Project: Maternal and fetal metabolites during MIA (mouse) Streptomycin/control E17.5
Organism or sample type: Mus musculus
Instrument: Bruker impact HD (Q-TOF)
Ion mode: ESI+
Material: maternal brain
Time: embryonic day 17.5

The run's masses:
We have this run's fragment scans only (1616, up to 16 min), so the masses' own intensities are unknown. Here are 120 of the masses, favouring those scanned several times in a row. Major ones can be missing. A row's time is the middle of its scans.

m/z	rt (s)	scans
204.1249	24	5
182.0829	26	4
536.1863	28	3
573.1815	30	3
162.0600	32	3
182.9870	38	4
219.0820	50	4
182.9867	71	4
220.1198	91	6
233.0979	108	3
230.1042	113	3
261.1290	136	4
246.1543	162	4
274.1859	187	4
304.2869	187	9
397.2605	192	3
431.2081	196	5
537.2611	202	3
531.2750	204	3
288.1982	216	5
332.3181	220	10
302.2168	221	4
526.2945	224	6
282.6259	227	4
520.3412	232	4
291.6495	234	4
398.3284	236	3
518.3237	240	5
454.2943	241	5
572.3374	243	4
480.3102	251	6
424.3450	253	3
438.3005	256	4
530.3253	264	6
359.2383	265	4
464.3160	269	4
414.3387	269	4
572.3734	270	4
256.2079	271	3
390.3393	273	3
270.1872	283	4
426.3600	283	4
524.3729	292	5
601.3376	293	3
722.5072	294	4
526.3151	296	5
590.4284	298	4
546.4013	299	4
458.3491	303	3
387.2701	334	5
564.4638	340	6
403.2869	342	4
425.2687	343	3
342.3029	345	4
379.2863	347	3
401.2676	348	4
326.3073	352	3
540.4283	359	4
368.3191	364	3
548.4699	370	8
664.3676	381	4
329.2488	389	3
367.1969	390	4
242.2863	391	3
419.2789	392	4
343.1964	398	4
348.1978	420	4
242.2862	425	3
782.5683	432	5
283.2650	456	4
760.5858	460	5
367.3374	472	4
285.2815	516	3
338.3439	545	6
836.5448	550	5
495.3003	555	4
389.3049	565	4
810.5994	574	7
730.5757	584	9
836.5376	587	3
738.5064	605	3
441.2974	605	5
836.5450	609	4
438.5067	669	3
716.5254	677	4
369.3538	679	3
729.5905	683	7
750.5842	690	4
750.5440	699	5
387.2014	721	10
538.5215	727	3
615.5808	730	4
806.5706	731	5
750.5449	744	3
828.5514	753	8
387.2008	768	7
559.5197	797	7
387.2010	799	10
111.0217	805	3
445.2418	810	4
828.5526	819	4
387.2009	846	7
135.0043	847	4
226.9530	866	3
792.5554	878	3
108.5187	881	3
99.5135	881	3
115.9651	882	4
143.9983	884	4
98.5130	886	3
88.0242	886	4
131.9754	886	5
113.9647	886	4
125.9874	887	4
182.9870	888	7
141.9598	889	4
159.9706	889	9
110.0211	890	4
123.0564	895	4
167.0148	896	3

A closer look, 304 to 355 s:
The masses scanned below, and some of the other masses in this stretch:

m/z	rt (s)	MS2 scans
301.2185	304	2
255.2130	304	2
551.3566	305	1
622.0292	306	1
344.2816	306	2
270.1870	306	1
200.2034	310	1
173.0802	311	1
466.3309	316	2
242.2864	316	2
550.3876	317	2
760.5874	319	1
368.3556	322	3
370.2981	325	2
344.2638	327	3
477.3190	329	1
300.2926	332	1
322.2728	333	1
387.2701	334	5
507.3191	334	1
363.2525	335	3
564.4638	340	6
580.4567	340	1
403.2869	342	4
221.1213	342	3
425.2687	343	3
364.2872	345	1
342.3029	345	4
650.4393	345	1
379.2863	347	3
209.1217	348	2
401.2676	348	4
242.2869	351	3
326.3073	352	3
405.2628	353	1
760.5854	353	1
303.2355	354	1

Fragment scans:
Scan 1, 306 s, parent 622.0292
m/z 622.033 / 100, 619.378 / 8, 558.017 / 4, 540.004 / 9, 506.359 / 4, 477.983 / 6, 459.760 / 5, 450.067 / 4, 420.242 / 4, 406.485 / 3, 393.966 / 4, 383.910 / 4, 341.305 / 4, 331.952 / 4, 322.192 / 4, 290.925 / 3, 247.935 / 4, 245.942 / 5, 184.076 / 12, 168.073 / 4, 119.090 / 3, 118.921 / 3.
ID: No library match. No formula scored well. Mass differences fit CH2O2 + H2O to 558.017.

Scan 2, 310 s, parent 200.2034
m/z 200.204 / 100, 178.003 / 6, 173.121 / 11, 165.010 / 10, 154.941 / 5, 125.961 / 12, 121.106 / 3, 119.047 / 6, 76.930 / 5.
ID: Ion formula probably C12H26NO+. This scan alone may not settle the call.

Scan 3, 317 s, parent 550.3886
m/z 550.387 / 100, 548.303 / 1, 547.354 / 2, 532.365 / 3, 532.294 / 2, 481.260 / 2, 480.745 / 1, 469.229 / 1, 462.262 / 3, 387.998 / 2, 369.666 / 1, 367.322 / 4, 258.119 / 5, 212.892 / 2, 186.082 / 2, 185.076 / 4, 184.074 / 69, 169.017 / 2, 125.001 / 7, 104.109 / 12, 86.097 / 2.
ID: Fragment formulas: 367.322 C23H43O3+, 184.074 C5H15NO4P+, 125.001 C2H6O4P+, 104.109 C5H14NO+. [M+H]+ of LPC 20:1, C28H56NO7P (rule-based lipid annotation).

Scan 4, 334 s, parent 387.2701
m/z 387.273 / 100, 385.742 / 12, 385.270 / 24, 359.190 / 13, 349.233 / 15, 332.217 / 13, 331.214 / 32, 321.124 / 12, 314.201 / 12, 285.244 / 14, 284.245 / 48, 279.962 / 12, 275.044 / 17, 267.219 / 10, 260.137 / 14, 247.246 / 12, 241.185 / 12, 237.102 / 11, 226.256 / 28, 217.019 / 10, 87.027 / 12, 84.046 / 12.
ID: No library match. No formula scored well. By mass alone: 84.046 C4H6NO+. Commonly read as 84.046 (glutamate or glutamine fragment), though other structures fit.

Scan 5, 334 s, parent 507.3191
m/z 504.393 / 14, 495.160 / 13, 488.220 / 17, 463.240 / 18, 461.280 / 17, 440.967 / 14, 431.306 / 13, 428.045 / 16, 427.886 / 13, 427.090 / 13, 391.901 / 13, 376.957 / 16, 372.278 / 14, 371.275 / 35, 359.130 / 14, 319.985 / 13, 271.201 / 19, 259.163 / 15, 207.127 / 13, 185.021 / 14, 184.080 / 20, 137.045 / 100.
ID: Fragments: 371.275 C23H35N2O2+, 137.045 C4H9O5+. Ion formula probably C26H43N4O6+.

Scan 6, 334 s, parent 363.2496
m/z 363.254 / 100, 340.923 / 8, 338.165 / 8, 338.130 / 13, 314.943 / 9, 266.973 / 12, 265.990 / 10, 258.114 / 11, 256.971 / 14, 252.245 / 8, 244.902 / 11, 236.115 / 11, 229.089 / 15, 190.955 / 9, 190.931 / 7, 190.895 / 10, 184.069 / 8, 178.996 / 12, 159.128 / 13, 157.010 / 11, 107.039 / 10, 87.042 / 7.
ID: Ion formula probably C20H36NaO4+. Another ion of the same compound would help confirm this. Much of the strong signal is not assigned to this ion.

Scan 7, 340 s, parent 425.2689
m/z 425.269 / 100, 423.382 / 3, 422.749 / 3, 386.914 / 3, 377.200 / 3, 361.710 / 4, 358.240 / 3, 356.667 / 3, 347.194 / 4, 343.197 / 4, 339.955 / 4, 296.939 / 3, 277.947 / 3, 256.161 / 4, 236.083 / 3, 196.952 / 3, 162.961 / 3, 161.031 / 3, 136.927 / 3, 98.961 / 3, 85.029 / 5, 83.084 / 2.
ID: Ion formula probably C25H38NaO4+. Another ion of the same compound would help confirm this.

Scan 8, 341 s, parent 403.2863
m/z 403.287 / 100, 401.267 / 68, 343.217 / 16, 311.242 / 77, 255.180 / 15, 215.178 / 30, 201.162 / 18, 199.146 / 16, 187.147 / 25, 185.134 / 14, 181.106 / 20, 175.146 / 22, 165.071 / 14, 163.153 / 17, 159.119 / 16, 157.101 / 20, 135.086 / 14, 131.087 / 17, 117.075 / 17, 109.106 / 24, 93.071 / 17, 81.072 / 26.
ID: Fragments: 311.242 C22H31O+, 157.101 C12H13+, 81.072 C6H9+. Ion formula probably C25H39O4+.

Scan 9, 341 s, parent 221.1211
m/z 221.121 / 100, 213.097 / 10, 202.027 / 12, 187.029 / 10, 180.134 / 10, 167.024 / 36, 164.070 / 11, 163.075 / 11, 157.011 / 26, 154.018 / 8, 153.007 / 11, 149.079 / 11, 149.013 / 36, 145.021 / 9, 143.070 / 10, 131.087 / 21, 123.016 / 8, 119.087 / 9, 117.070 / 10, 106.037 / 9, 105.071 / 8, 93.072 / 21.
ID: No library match. No formula scored well. By mass alone: 131.087 C10H11+.

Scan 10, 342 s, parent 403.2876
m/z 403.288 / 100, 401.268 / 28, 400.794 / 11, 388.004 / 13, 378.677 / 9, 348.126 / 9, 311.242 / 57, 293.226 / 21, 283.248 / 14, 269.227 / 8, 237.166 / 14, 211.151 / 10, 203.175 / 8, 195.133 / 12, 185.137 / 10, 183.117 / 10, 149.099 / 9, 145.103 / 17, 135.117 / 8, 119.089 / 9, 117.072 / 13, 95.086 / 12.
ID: Ion formula probably C25H39O4+. This scan alone may not settle the call.

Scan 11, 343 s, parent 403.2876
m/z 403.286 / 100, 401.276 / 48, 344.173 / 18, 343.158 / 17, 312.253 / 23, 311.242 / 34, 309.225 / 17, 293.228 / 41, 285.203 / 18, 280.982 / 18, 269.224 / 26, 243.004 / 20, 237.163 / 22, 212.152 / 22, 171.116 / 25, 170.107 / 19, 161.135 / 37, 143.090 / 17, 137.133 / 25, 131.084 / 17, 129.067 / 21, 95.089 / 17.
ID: Ion formula probably C25H39O4+. This scan alone may not settle the call. Much of the strong signal is not assigned to this ion.

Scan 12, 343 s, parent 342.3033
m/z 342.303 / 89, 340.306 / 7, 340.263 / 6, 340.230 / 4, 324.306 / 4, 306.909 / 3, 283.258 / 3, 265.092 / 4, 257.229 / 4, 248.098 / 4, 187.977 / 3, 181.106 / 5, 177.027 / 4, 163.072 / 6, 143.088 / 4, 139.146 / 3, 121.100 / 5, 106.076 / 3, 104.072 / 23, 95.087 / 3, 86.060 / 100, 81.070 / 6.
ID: Fragment formulas: 104.072 C4H10NO2+, 86.060 C4H8NO+. C20H40NO3+; most likely C20H39NO3 as [M+H]+. No structure assigned.
Candidates for C20H39NO3 [M+H]+, with the chance of each:
GABA-C16:0, CCCCCCCCCCCCCCCC(=O)NCCCC(=O)O: 23%
something else: 77%

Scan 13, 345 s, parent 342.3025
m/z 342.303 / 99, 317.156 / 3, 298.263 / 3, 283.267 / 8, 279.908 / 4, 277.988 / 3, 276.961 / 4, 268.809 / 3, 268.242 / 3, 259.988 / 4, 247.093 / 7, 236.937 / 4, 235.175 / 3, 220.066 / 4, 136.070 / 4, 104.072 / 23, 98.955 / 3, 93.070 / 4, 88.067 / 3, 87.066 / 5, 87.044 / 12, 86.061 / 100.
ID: Tentatively GABA-C16:0, CCCCCCCCCCCCCCCC(=O)NCCCC(=O)O or a related isomer (C20H39NO3, [M+H]+). Class: Carboxylic acids and derivatives.

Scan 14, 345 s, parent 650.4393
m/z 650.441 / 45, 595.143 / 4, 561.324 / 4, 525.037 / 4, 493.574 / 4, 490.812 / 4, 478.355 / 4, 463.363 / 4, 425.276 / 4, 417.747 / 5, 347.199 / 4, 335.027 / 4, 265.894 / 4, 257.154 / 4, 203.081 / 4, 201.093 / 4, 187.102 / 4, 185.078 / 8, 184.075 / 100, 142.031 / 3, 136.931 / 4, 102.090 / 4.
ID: Fragments: 201.093 C13H13O2+, 184.075 C5H15NO4P+. Probably PC 25:1;O, C33H64NO9P, as [M+H]+.

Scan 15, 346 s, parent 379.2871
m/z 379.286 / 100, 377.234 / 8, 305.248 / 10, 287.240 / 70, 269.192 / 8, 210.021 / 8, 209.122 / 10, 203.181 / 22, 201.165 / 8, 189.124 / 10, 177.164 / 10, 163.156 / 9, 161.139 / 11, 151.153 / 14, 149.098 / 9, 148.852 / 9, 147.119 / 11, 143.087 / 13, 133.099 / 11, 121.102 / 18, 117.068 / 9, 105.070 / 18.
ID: Fragment formulas: 287.240 C20H31O+, 203.181 C15H23+, 121.102 C9H13+, 105.070 C8H9+. Ion formula probably C23H39O4+.

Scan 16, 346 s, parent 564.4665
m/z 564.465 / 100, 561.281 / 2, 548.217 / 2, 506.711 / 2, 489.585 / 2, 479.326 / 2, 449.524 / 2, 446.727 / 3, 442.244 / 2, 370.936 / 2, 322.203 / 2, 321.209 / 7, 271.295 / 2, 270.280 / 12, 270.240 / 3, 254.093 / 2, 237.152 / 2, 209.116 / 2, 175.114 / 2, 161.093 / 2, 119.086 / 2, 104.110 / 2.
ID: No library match. Ranked ion formulas (unconfirmed): C34H62NO5+ 0.11.

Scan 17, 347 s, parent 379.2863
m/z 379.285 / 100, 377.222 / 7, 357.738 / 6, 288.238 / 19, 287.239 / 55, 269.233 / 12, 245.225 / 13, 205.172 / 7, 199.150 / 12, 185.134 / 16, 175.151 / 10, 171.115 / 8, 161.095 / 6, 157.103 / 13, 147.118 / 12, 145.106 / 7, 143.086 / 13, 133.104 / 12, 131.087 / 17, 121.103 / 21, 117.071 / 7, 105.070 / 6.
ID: Assigned ions: 287.239 C20H31O+, 185.134 C14H17+, 131.087 C10H11+, 121.103 C9H13+. Tentatively the lipid MG 20:4 (C23H38O4, [M+H]+).

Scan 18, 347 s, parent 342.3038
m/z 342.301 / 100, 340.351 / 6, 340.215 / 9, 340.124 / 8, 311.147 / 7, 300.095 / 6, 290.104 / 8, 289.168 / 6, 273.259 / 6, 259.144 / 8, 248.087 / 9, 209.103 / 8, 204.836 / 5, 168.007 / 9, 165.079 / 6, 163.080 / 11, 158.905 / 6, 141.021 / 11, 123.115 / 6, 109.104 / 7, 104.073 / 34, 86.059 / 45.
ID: Ion formula probably C20H40NO3+.

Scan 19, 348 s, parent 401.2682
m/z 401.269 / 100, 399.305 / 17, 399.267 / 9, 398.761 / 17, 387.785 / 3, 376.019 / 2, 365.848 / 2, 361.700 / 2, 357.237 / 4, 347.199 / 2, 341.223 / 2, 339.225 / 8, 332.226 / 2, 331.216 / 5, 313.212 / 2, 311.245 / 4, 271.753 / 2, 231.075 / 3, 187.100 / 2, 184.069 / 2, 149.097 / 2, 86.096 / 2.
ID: Appears at about the same time as scan 17, and together they fit one molecule, C23H38O4, as [M+H]+ there and [M+Na]+ here. That would make the ion C23H38NaO4+.

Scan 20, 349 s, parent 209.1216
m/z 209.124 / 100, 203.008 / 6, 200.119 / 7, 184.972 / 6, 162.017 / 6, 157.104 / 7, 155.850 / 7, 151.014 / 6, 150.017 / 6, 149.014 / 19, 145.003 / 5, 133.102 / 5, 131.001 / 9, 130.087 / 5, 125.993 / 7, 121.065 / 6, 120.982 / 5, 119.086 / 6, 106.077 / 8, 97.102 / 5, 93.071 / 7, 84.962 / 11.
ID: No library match. No formula scored well. By mass alone: 157.104 C12H13+.

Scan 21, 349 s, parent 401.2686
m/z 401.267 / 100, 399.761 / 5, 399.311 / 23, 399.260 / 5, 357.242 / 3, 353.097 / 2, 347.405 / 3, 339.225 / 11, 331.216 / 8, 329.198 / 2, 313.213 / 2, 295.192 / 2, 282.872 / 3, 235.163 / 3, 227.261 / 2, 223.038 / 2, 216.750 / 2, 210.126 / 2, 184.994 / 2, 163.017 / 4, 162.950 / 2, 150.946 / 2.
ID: Elutes with scan 17, and the two masses fit one molecule, C23H38O4, as [M+H]+ there and [M+Na]+ here. That would make the ion C23H38NaO4+.

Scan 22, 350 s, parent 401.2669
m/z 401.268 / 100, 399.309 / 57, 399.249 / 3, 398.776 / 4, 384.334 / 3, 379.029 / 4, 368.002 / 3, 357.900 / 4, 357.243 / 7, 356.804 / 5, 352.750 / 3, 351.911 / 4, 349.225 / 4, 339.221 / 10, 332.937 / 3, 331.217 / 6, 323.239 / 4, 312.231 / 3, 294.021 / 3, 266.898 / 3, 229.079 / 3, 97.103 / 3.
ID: Elutes with scan 17, and together they fit one molecule, C23H38O4, as [M+H]+ there and [M+Na]+ here. That would make the ion C23H38NaO4+.

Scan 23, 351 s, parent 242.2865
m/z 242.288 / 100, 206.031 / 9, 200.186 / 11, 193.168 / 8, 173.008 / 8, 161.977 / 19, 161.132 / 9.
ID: Ion formula probably C16H36N+. This scan alone may not settle the call.

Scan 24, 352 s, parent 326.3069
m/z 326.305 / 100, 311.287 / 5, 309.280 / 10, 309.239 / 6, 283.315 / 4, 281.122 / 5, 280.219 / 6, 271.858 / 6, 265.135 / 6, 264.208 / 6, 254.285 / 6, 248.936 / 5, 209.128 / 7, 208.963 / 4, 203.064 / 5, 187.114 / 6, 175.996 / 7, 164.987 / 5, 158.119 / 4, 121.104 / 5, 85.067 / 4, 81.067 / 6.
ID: Peaks explained: 309.280 C20H37O2+, 254.285 C17H36N+, 158.119 C8H16NO2+, 121.104 C9H13+. The ion is C20H40NO2+.

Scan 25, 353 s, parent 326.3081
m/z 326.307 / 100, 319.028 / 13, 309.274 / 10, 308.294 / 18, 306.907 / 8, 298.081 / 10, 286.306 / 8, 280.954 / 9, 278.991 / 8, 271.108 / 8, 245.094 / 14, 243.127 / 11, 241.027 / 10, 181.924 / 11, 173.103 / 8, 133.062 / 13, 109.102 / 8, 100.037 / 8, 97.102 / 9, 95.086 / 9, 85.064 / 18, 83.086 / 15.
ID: Fragment formulas: 109.102 C8H13+, 97.102 C7H13+, 95.086 C7H11+, 83.086 C6H11+. Ion formula probably C20H40NO2+.

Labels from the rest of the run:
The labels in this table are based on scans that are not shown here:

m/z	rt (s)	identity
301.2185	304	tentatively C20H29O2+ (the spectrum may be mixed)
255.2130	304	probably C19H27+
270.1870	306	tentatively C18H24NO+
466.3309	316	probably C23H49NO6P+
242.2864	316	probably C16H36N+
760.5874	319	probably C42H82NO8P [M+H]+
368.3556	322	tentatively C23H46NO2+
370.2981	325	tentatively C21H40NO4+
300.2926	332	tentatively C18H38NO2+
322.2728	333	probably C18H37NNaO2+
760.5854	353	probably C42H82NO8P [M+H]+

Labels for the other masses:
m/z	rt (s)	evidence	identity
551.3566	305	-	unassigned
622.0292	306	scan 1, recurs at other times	unassigned (perhaps background, or a peak's tail)
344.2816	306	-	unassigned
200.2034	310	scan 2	tentatively C12H26NO+
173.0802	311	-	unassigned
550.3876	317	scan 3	LPC 20:1, C28H56NO7P [M+H]+
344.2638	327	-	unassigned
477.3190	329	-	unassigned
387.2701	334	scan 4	unassigned
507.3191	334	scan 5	tentatively C26H43N4O6+
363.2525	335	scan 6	tentatively C20H36NaO4+ (the spectrum may be mixed)
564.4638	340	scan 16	unassigned
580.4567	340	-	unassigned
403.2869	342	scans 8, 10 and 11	tentatively C25H39O4+
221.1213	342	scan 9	unassigned
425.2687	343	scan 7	tentatively C25H38NaO4+
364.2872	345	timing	probably [M+Na]+ of the molecule that gives 342.3029 (tentatively GABA-C16:0 or an isomer)
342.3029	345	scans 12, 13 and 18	tentatively GABA-C16:0 or an isomer, C20H39NO3 [M+H]+
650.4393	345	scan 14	likely PC 25:1;O, C33H64NO9P [M+H]+
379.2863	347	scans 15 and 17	tentatively MG 20:4, C23H38O4 [M+H]+
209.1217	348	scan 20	unassigned
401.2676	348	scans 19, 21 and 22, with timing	probably [M+Na]+ of the molecule that gives 379.2863 (tentatively MG 20:4)
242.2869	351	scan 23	tentatively C16H36N+
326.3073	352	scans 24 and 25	probably C20H40NO2+
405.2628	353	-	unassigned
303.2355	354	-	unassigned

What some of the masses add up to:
- At 345 s, 2 masses probably come from one molecule, tentatively GABA-C16:0 or an isomer (C20H39NO3): 342.3029 [M+H]+ and 364.2872 [M+Na]+.
- At 347 s, 2 masses probably come from one molecule, tentatively MG 20:4 (C23H38O4): 379.2863 [M+H]+ and 401.2676 [M+Na]+.